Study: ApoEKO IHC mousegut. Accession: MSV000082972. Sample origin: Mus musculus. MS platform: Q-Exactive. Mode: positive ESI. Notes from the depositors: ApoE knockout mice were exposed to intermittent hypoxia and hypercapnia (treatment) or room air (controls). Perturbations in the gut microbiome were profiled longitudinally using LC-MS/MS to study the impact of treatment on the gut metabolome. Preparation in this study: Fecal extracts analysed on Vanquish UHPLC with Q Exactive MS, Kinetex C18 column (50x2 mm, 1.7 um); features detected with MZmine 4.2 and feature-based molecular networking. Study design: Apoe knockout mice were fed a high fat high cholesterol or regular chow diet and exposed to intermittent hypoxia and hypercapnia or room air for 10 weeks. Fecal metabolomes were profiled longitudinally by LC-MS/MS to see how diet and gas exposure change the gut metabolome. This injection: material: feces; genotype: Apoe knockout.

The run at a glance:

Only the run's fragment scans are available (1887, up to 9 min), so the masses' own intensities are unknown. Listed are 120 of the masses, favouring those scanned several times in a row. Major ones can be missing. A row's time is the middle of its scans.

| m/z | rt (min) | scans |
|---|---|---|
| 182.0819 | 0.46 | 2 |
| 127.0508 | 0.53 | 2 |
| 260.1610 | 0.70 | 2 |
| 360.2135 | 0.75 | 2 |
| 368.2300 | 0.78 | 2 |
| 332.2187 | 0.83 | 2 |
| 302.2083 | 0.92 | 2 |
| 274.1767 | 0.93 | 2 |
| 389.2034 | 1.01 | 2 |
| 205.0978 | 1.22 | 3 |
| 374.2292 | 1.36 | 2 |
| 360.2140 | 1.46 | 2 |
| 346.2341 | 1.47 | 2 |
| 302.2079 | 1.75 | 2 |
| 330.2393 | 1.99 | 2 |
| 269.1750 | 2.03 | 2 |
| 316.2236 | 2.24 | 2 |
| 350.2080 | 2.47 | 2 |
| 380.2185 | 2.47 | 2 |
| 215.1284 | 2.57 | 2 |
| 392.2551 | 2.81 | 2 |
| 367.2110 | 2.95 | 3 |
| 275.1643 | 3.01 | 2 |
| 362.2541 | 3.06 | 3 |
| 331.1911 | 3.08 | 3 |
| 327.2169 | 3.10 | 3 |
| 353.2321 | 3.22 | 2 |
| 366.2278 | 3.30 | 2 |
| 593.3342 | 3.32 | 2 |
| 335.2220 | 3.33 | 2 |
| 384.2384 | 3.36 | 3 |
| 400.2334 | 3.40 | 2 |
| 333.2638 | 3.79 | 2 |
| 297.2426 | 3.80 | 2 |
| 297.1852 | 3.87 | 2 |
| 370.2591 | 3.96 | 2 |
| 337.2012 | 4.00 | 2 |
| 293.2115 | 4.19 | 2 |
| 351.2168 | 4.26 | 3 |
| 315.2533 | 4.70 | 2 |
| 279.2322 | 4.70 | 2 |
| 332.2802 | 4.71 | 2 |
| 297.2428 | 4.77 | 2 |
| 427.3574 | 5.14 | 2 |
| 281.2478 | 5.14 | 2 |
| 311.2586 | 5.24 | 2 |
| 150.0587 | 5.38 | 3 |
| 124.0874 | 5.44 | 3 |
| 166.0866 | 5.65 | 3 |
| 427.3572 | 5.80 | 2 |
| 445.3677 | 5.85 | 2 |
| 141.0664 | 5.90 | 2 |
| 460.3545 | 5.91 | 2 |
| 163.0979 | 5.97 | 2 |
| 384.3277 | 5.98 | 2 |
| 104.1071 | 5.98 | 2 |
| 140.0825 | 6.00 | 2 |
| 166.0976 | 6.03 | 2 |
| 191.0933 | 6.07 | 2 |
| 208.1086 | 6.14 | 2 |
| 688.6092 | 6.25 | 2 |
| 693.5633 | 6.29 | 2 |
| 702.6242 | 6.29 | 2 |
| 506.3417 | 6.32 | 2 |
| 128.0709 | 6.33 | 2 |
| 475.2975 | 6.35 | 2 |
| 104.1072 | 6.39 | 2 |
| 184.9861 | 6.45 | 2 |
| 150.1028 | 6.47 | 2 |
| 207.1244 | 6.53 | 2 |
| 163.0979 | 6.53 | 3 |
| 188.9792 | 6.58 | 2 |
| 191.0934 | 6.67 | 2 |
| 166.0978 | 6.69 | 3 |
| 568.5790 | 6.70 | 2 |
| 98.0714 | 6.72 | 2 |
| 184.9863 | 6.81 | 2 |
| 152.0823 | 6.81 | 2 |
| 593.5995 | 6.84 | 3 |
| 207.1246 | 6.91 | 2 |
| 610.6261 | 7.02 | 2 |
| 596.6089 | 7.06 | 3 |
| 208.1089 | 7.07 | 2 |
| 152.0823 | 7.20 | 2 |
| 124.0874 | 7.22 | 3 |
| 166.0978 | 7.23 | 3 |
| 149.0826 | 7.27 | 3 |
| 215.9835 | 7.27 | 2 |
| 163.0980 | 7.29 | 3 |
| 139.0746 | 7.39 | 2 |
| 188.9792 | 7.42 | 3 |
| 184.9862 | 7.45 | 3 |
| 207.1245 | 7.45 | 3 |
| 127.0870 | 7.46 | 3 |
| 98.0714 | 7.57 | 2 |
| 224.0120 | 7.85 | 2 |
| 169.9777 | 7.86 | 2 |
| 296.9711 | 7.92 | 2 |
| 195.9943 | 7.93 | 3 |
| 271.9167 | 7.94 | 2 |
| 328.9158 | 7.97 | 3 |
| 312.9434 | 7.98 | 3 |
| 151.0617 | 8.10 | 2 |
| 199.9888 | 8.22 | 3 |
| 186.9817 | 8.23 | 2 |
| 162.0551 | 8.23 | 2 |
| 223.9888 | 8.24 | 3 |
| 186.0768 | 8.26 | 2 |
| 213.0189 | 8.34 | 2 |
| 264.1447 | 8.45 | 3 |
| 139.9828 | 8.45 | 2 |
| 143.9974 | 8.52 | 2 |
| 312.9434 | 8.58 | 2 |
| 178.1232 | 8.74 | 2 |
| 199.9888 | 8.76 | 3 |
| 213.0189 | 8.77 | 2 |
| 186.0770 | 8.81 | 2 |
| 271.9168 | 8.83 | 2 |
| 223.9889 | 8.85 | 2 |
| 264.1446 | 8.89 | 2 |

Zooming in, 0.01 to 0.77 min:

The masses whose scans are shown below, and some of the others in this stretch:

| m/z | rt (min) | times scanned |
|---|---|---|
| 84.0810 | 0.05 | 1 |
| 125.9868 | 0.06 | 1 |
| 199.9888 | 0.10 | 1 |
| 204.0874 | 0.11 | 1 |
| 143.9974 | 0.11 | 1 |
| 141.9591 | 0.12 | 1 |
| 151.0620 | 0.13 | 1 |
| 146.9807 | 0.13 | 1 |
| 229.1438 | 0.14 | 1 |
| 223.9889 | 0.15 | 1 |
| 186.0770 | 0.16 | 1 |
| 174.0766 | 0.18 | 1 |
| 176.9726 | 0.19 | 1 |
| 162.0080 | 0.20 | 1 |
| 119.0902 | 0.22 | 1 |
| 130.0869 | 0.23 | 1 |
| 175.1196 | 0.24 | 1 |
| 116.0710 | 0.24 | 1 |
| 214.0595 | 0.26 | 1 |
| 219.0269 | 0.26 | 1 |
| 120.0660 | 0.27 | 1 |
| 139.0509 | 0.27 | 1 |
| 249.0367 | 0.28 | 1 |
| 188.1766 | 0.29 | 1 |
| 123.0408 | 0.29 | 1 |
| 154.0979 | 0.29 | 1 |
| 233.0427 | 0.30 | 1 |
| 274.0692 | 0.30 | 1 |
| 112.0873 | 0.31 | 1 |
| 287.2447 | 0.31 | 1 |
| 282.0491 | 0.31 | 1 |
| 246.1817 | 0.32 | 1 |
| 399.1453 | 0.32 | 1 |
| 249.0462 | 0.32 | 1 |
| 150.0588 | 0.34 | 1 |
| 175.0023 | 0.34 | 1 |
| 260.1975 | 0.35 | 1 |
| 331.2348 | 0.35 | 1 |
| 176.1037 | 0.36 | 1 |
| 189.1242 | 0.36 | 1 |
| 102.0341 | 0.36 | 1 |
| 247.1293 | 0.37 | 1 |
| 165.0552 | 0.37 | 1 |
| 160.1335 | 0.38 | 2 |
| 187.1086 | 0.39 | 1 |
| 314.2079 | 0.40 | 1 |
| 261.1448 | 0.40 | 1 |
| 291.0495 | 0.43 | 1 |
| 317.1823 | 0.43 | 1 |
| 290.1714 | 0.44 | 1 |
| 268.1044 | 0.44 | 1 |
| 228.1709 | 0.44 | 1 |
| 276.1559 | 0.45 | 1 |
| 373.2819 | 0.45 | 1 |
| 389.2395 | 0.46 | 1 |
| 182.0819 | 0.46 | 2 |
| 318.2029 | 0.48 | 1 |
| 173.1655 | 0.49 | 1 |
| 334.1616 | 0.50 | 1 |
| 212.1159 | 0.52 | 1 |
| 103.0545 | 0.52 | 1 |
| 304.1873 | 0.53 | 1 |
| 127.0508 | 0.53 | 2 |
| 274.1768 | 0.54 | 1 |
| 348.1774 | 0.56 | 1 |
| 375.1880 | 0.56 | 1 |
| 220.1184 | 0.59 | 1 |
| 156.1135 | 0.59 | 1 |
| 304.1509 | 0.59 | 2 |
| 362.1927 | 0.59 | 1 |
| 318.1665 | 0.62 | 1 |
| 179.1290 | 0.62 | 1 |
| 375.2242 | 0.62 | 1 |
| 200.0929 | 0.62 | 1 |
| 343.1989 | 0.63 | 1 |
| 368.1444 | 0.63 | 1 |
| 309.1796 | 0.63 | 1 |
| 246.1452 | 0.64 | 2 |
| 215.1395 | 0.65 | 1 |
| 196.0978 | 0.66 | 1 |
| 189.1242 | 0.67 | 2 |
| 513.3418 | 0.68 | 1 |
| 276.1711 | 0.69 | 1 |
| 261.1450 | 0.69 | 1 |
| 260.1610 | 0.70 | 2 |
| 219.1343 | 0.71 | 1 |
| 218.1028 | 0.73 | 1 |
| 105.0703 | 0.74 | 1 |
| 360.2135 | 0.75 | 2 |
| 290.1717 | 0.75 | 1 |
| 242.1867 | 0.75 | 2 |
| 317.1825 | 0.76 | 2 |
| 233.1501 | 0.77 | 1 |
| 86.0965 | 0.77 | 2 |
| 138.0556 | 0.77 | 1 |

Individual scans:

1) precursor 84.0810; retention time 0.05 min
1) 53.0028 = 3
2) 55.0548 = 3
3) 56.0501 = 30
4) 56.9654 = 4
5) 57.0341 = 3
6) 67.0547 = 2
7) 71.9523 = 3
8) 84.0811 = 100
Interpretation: Composition C5H10N+; not identified further. Estimated probability 1.00.

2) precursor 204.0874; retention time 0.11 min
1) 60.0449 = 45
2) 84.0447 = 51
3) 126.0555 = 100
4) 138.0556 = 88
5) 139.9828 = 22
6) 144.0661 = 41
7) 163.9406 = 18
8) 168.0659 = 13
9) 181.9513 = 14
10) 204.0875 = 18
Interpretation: Fragment formulas: 168.0659 C8H10NO3+, 144.0661 C6H10NO3+, 138.0556 C7H8NO2+, 126.0555 C6H8NO2+, 84.0447 C4H6NO+, 60.0449 C2H6NO+. Composition C8H14NO5+; not identified further. Estimated probability 0.96.

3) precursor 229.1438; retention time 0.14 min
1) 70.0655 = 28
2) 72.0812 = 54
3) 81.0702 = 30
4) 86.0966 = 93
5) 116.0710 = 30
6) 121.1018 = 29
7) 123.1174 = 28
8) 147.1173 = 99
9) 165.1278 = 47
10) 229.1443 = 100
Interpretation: Losses from the precursor: CH2O2 + H2O to 165.1278. By mass alone: 123.1174 C9H15+, 121.1018 C9H13+, 86.0966 C5H12N+, 81.0702 C6H9+, 72.0812 C4H10N+. Commonly read as 86.0966 (leucine or isoleucine immonium), though other structures fit.

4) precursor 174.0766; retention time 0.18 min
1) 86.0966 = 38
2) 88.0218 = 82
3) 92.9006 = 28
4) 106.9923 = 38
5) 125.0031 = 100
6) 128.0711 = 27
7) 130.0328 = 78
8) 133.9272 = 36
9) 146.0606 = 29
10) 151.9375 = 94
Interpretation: Losses from the precursor: CH2O2 to 128.0711. Best ion formula, uncertain: C7H12NO4+. The call may need more than this one scan. Much of the strong signal is not assigned to this ion.

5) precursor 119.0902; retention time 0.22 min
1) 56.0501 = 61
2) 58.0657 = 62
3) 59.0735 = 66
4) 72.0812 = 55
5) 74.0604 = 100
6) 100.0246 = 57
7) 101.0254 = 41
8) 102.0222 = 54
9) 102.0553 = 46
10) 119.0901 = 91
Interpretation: No confident match or formula.

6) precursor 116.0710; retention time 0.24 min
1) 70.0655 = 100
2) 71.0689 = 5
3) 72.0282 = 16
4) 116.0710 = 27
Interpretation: Composition C5H10NO2+; not identified further. Possibly formed in the source. Estimated probability 1.00.

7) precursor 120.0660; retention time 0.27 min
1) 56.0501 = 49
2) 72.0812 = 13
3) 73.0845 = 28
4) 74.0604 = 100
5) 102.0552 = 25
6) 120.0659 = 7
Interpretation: Composition C4H10NO3+; not identified further. Estimated probability 1.00. Class: Carboxylic acids and derivatives.

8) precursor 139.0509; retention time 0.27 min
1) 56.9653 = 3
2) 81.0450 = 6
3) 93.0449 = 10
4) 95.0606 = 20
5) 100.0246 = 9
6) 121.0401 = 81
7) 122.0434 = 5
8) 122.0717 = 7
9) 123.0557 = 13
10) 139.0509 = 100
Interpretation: [M+H]+ of C6H6N2O2. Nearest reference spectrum Urocanic acid, O=C(O)C=Cc1c[nH]cn1; the fit is partial, so an isomer is as likely.

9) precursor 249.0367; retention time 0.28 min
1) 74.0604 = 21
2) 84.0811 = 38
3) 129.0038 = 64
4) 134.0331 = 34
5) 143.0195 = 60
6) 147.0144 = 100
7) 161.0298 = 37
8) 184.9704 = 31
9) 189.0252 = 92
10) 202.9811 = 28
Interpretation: No confident match or formula.

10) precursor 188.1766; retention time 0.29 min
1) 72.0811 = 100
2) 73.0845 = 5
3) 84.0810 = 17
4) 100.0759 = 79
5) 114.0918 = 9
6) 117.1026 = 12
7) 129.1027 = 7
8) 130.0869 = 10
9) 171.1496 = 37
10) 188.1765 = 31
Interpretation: Fragment formulas: 171.1496 C9H19N2O+, 117.1026 C5H13N2O+, 114.0918 C6H12NO+, 100.0759 C5H10NO+, 84.0810 C5H10N+, 72.0811 C4H10N+. [M+H]+, C9H21N3O, C(CCNC(C)=O)NCCCCN, N1-Acetylspermidine [level 2]

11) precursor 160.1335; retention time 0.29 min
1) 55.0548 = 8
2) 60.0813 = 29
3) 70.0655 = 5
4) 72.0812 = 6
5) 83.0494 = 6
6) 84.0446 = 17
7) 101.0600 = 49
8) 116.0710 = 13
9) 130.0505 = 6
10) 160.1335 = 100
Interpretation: Fragments: 101.0600 C5H9O2+, 60.0813 C3H10N+. Composition C8H18NO2+; not identified further. Estimated probability 1.00.

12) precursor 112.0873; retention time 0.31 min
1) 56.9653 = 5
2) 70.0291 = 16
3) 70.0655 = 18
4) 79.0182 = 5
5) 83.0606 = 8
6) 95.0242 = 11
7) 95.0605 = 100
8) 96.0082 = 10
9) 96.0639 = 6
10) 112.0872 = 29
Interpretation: Assigned product ions: 95.0605 C5H7N2+, 83.0606 C4H7N2+, 70.0655 C4H8N+. Composition C5H10N3+; not identified further. Estimated probability 1.00. Class: Organonitrogen compounds. Possibly formed in the source.

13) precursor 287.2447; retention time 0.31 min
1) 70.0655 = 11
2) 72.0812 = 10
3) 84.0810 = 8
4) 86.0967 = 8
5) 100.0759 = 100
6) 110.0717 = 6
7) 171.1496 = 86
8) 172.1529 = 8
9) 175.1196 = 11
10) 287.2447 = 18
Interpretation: [M+H]+ of C14H30N4O2, probably N1,N12-Diacetylspermine, CC(=O)NCCCNCCCCNCCCNC(C)=O. Estimated probability 0.72. Class: Carboximidic acids and derivatives.
Possible structures for C14H30N4O2 [M+H]+ (probability): 72% N1,N12-Diacetylspermine, CC(=O)NCCCNCCCCNCCCNC(C)=O; 28% something else

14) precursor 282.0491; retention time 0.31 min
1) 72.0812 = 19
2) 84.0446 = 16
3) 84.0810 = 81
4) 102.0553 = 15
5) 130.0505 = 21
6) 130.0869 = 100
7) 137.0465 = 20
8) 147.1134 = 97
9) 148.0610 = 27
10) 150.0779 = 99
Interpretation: By mass alone: 150.0779 C6H8N5+, 130.0869 C6H12NO2+, 130.0505 C5H8NO3+, 84.0446 C4H6NO+, 72.0812 C4H10N+. Commonly read as 84.0446 (glutamate or glutamine fragment), though other structures fit.

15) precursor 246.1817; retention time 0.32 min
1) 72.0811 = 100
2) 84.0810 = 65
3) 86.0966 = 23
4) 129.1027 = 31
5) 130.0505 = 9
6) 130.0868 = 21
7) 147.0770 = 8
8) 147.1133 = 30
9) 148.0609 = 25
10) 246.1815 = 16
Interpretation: Assigned product ions: 129.1027 C6H13N2O+, 84.0810 C5H10N+, 72.0811 C4H10N+. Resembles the [M+H]+ spectrum of Lysyl-Isoleucine (CCC(C)C(NC(=O)C(N)CCCCN)C(=O)O, m/z 260.1969); the precursor differs by -CH2. Ion C11H24N3O3+, neutral C11H23N3O3. Likely change: one CH2 fewer (demethylated form or lower homolog). Treat the relationship as a lead only.

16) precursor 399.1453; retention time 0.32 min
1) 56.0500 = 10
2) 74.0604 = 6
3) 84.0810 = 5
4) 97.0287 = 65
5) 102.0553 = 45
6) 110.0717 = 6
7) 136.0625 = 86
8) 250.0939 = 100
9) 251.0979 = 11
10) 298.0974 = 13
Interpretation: Fragments: 250.0939 C10H12N5O3+, 136.0625 C5H6N5+. [M+H]+ of S-adenosyl-L-methionine (C15H22N6O5S); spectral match. C[S+](CCC(N)C(=O)[O-])CC1OC(n2cnc3c(N)ncnc32)C(O)C1O

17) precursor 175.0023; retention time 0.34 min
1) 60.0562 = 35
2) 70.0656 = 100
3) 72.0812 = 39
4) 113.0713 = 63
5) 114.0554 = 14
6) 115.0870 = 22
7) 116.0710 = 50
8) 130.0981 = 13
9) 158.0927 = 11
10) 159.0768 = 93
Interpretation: Best ion formula, uncertain: C5H4KN4O+. This ion alone may not settle the call. Much of the strong signal is not assigned to this ion.

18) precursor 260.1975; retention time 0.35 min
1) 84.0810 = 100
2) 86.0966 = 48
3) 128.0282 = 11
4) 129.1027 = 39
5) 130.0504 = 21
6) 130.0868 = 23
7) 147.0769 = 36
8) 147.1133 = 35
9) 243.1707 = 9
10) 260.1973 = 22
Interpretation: Likely formula C12H25N3O3 ([M+H]+, ion C12H26N3O3+). Estimated probability 0.98.
Possible structures for C12H25N3O3 [M+H]+ (probability): 9% Lysyl-Isoleucine, CCC(C)C(NC(=O)C(N)CCCCN)C(=O)O; 5% isoleucyl-lysine, CCC(C)C(N)C(=O)NC(CCCCN)C(=O)O; 5% H-Lys-Leu-OH, CC(C)CC(NC(=O)C(N)CCCCN)C(=O)O; 3% 6-amino-2-(2-aminohexanoylamino)hexanoic acid, CCCCC(N)C(=O)NC(CCCCN)C(=O)O; 78% something else

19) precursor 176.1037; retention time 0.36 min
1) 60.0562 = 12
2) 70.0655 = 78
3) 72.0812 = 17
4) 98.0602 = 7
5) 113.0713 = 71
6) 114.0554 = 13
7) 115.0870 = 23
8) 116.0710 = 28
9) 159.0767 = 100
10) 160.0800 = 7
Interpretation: Level 2: Citrulline | C6H13N3O3 | [M+H]+ | C(CCC(N)C(=O)O)NC(N)=O

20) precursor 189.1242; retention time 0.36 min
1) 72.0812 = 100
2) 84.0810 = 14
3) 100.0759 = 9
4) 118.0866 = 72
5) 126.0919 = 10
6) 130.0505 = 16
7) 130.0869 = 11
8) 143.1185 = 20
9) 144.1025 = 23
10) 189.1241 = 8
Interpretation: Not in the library, but it fragments like Gly-Val (CC(C)C(NC(=O)CN)C(=O)O) offset by +14.0157 = +CH2. So [M+H]+ of C8H16N2O3. The link is tentative.

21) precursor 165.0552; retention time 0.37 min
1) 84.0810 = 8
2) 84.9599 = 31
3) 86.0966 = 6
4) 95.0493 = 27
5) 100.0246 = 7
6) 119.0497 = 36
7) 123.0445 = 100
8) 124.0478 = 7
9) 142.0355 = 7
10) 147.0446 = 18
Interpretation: Composition C9H9O3+; not identified further. Estimated probability 1.00.

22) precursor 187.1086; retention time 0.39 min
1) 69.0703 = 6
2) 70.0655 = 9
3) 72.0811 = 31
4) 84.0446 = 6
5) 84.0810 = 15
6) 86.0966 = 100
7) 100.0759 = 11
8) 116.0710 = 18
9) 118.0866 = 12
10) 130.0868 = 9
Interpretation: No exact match. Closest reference: gamma-Glutamyl-2-aminobutyric acid, CCC(NC(=O)CCC(N)C(=O)O)C(=O)O ([M+H]+ 233.1132), shifted by -46.0055 (-CH2O2). That gives C8H14N2O3 ([M+H]+). Treat the relationship as a lead only.

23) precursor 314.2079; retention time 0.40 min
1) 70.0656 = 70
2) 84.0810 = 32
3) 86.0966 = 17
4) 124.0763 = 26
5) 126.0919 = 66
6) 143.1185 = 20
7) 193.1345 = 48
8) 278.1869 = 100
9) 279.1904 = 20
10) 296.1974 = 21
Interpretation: Losses from the precursor: H2O to 296.1974, 2 H2O to 278.1869. Assigned ions: 278.1869 C15H24N3O2+, 126.0919 C7H12NO+, 70.0656 C4H8N+. Best ion formula, uncertain: C15H28N3O4+. Estimated probability 0.88.

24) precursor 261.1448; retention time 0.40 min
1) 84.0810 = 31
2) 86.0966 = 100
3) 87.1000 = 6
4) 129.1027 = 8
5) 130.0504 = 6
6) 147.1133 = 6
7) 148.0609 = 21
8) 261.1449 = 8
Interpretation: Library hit: Leu-Glu; C11H20N2O5; [M+H]+; O=C(O)CCC(NC(=O)C(N)CC(C)C)C(=O)O. A positional isomer or stereoisomer could give the same spectrum.

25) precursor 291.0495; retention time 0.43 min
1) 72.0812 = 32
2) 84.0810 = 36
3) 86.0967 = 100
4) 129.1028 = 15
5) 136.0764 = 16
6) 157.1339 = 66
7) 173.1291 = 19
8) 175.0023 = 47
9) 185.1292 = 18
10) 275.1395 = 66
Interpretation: Best ion formula, uncertain: C10H12KN4O4+. This ion alone may not settle the call.

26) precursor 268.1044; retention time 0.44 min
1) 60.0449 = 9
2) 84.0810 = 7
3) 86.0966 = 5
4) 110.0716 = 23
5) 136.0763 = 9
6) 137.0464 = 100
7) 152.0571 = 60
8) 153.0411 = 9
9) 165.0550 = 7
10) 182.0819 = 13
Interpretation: Fragment formulas: 152.0571 C5H6N5O+, 137.0464 C5H5N4O+, 110.0716 C5H8N3+. Likely formula C10H13N5O4 ([M+H]+, ion C10H14N5O4+). Estimated probability 0.94.
Possible structures for C10H13N5O4 [M+H]+ (probability): 14% 2'-Deoxyguanosine, N=c1nc(O)c2ncn(C3CC(O)C(CO)O3)c2[nH]1; 86% something else

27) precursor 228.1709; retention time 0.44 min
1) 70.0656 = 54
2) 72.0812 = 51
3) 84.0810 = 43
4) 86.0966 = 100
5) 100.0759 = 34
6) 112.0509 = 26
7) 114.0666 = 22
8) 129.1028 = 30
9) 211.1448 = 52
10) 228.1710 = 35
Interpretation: Best ion formula, uncertain: C11H22N3O2+. Estimated probability 0.59.

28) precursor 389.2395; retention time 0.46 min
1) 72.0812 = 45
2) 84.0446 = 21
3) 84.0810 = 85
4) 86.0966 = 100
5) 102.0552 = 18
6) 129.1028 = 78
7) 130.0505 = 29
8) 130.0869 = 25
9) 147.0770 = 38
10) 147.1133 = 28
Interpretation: Tentatively Lys-Glu-Ile, CCC(C)C(NC(=O)C(CCC(=O)O)NC(=O)C(N)CCCCN)C(=O)O or a related isomer (C17H32N4O6, [M+H]+). Estimated probability 0.52.

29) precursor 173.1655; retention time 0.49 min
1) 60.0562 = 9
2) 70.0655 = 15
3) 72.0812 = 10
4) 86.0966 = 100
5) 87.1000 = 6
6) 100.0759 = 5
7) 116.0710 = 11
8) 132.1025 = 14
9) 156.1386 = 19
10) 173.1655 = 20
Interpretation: Likely formula C9H20N2O ([M+H]+, ion C9H21N2O+). Estimated probability 0.98. Class: Carboximidic acids and derivatives.

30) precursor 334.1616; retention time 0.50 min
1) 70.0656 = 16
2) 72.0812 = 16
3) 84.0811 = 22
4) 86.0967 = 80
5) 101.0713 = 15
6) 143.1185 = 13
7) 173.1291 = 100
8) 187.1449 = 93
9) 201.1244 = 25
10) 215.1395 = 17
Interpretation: Peaks explained: 201.1244 C9H17N2O3+, 187.1449 C9H19N2O2+, 173.1291 C8H17N2O2+, 86.0967 C5H12N+. Likely formula C13H23N3O7 ([M+H]+, ion C13H24N3O7+). Estimated probability 0.98.

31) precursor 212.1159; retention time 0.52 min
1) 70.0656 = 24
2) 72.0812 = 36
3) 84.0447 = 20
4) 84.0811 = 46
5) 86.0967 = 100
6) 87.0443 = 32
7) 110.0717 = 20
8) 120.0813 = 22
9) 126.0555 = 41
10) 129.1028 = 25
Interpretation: By mass alone: 129.1028 C6H13N2O+, 86.0967 C5H12N+, 84.0811 C5H10N+, 72.0812 C4H10N+, 70.0656 C4H8N+. Commonly read as 86.0967 (leucine or isoleucine immonium), 84.0811 (lysine or pipecolate immonium), 70.0656 (proline immonium), though other structures fit.

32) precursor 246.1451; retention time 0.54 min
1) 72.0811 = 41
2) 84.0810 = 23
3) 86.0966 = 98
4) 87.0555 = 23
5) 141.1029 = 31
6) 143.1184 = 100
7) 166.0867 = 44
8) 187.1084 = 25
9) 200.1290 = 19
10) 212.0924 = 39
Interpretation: Likely formula C10H19N3O4 ([M+H]+, ion C10H20N3O4+). Estimated probability 0.96. Class: Carboxylic acids and derivatives.

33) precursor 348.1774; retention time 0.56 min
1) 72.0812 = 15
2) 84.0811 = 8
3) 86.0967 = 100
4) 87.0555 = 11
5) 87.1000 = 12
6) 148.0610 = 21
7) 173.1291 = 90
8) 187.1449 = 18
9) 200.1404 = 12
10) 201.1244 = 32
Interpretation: Assigned product ions: 201.1244 C9H17N2O3+, 187.1449 C9H19N2O2+, 173.1291 C8H17N2O2+, 148.0610 C5H10NO4+, 86.0967 C5H12N+, 72.0812 C4H10N+. Likely formula C14H25N3O7 ([M+H]+, ion C14H26N3O7+). Estimated probability 0.97. Class: Polypeptides.
Possible structures for C14H25N3O7 [M+H]+ (probability): 17% Leu-Ser-Glu, CC(C)CC(N)C(=O)NC(CO)C(=O)NC(CCC(=O)O)C(=O)O; 83% something else

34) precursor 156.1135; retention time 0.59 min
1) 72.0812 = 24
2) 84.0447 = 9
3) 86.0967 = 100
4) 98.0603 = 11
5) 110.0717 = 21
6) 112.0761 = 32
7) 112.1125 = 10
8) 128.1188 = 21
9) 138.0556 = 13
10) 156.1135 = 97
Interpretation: Composition C7H14N3O+; not identified further. Estimated probability 0.95.

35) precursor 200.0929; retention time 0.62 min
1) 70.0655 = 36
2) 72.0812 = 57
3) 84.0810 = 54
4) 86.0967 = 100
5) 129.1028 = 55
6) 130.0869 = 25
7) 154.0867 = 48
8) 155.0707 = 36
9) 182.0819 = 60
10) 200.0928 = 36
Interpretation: Composition C9H14NO4+; not identified further. Estimated probability 0.99.

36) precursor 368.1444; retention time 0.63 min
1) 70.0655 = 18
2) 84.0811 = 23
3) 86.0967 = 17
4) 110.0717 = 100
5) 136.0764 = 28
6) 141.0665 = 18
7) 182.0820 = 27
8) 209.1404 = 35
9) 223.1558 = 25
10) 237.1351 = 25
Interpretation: Likely formula C16H21N3O7 ([M+H]+, ion C16H22N3O7+). Estimated probability 0.98.

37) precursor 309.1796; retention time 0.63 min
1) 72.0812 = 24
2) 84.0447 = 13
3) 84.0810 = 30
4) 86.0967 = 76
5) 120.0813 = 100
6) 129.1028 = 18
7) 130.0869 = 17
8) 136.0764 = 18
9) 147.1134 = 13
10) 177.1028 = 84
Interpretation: By mass alone: 129.1028 C6H13N2O+, 120.0813 C8H10N+, 86.0967 C5H12N+, 84.0810 C5H10N+, 72.0812 C4H10N+. Commonly read as 120.0813 (phenylalanine immonium), 86.0967 (leucine or isoleucine immonium), 84.0810 (lysine or pipecolate immonium), though other structures fit.

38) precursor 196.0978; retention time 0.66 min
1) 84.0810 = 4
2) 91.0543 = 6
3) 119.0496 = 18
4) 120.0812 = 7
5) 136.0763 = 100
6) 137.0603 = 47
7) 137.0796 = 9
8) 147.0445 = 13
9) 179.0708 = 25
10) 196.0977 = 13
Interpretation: Neutral formula C10H13NO3 ([M+H]+); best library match Tyrosine methyl ester, SMILES COC(=O)C(N)Cc1ccc(O)cc1.

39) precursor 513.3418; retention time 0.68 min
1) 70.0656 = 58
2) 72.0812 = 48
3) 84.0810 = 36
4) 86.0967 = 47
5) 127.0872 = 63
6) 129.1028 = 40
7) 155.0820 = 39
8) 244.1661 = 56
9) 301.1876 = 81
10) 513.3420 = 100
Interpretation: Likely formula C24H44N6O6 ([M+H]+, ion C24H45N6O6+). Estimated probability 0.95.

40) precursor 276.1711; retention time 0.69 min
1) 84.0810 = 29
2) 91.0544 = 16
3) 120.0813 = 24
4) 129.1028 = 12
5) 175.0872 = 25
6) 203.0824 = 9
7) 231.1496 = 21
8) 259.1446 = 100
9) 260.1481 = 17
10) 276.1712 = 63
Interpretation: Composition C15H22N3O2+; not identified further. Estimated probability 1.00.
Possible structures for C15H21N3O2 [M+H]+ (probability): 41% 3-(4-aminobutyl)-6-benzylpiperazine-2,5-dione, NCCCCC1NC(=O)C(Cc2ccccc2)NC1=O; 59% something else

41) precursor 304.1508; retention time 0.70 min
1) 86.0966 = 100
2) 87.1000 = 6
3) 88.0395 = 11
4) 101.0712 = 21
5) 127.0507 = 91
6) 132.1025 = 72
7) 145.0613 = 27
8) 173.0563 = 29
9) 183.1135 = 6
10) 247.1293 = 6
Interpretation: Fragments: 173.0563 C6H9N2O4+, 132.1025 C6H14NO2+, 127.0507 C5H7N2O2+, 86.0966 C5H12N+. Likely formula C12H21N3O6 ([M+H]+, ion C12H22N3O6+). Estimated probability 0.99.
Possible structures for C12H21N3O6 [M+H]+ (probability): 11% Gly-Asp-Leu, CC(C)CC(NC(=O)C(CC(=O)O)NC(=O)CN)C(=O)O; 11% Gly-Asp-Ile, CCC(C)C(NC(=O)C(CC(=O)O)NC(=O)CN)C(=O)O; 78% something else

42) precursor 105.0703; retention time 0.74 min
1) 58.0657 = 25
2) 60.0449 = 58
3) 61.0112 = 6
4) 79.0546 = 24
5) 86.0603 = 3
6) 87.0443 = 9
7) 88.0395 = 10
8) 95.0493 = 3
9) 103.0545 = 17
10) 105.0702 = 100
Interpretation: Composition C8H9+; not identified further. This scan alone may not settle the call.

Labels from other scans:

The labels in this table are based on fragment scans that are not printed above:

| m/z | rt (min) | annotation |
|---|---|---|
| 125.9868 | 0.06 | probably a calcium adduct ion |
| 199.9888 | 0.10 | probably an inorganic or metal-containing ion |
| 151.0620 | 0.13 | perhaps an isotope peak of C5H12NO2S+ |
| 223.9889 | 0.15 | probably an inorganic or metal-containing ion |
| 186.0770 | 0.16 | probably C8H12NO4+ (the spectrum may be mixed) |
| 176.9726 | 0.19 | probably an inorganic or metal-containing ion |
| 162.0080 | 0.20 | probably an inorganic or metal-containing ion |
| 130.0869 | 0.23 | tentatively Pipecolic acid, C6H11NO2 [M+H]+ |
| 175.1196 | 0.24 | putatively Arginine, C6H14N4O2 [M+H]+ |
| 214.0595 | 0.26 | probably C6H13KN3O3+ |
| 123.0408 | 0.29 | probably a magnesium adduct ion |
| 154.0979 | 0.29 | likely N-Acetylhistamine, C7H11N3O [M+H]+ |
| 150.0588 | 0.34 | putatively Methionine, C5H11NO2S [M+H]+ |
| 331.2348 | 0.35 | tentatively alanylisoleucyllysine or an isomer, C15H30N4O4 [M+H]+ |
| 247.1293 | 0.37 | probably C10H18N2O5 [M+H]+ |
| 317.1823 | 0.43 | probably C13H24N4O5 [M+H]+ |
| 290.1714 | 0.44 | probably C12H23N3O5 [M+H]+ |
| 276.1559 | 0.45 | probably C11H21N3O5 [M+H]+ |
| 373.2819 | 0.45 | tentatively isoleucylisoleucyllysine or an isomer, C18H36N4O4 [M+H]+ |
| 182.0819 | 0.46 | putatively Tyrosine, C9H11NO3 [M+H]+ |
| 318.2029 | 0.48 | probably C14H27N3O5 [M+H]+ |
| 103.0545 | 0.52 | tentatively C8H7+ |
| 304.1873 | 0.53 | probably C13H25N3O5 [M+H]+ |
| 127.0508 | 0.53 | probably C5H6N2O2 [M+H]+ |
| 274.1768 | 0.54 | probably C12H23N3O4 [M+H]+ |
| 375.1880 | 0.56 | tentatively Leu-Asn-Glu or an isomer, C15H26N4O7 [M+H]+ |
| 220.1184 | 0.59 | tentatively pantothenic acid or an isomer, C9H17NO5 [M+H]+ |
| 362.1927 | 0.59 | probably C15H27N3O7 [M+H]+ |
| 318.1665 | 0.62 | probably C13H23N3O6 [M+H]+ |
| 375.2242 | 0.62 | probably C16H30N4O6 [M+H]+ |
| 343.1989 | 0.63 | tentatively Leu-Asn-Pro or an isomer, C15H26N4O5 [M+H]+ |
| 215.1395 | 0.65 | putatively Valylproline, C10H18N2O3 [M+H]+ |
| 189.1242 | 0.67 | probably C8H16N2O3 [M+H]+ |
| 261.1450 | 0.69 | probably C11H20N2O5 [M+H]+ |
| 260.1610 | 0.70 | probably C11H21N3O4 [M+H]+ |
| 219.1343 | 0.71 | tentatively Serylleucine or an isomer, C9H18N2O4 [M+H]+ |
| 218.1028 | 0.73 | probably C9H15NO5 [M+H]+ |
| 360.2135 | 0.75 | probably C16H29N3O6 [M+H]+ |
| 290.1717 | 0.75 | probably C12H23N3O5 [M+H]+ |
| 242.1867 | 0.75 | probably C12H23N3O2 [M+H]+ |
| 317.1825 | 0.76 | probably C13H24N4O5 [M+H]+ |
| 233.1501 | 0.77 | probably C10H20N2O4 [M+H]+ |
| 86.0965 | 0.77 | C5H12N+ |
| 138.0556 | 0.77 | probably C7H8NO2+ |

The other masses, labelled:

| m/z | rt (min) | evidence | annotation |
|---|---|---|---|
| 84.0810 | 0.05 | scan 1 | C5H10N+ |
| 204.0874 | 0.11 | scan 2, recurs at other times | C8H14NO5+ (perhaps background, or a peak's tail) |
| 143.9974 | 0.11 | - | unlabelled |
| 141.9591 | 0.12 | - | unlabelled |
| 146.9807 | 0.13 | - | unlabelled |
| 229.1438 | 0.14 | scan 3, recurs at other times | unlabelled (perhaps background, or a peak's tail) |
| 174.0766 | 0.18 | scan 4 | tentatively C7H12NO4+ (the spectrum may be mixed) |
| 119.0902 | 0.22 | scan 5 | unlabelled |
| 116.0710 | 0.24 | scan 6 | C5H10NO2+ |
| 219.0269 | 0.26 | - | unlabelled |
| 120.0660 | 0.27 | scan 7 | C4H10NO3+ |
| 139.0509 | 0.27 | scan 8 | tentatively Urocanic acid or an isomer, C6H6N2O2 [M+H]+ |
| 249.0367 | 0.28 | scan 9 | unlabelled |
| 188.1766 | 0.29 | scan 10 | putatively N1-Acetylspermidine, C9H21N3O [M+H]+ |
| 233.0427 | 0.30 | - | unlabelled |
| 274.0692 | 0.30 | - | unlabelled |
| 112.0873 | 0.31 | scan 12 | C5H10N3+ |
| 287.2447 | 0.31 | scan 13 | likely N1,N12-Diacetylspermine, C14H30N4O2 [M+H]+ |
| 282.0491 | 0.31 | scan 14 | unlabelled |
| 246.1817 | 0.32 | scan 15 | probably C11H23N3O3 [M+H]+ |
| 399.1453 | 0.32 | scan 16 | putatively S-adenosyl-L-methionine, C15H22N6O5S [M+H]+ |
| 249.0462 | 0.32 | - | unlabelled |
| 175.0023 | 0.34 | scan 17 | tentatively C5H4KN4O+ (the spectrum may be mixed) |
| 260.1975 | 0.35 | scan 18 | probably C12H25N3O3 [M+H]+ |
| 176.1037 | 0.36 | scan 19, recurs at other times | putatively Citrulline, C6H13N3O3 [M+H]+ (perhaps background, or a peak's tail) |
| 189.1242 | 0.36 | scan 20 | probably C8H16N2O3 [M+H]+ |
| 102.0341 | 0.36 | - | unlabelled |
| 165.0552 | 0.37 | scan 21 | C9H9O3+ |
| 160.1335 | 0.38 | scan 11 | C8H18NO2+ |
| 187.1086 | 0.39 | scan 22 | probably C8H14N2O3 [M+H]+ |
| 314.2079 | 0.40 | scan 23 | tentatively C15H28N3O4+ |
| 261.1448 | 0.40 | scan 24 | putatively Leu-Glu or an isomer, C11H20N2O5 [M+H]+ |
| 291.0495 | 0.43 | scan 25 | tentatively C10H12KN4O4+ |
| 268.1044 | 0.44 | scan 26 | probably C10H13N5O4 [M+H]+ |
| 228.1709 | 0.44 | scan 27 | tentatively C11H22N3O2+ |
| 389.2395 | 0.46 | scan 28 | tentatively Lys-Glu-Ile or an isomer, C17H32N4O6 [M+H]+ |
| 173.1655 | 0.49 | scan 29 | probably C9H20N2O [M+H]+ |
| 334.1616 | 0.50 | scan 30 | probably C13H23N3O7 [M+H]+ |
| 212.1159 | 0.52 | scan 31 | unlabelled |
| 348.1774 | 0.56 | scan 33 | probably C14H25N3O7 [M+H]+ |
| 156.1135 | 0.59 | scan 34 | C7H14N3O+ |
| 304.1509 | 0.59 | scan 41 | probably C12H21N3O6 [M+H]+ |
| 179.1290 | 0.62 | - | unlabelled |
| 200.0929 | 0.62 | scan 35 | C9H14NO4+ |
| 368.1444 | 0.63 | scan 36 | probably C16H21N3O7 [M+H]+ |
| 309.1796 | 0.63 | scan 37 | unlabelled |
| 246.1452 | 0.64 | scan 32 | probably C10H19N3O4 [M+H]+ |
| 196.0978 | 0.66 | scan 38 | putatively Tyrosine methyl ester, C10H13NO3 [M+H]+ |
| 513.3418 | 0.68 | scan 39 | probably C24H44N6O6 [M+H]+ |
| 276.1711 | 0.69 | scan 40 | C15H22N3O2+ |
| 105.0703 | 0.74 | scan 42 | probably C8H9+ |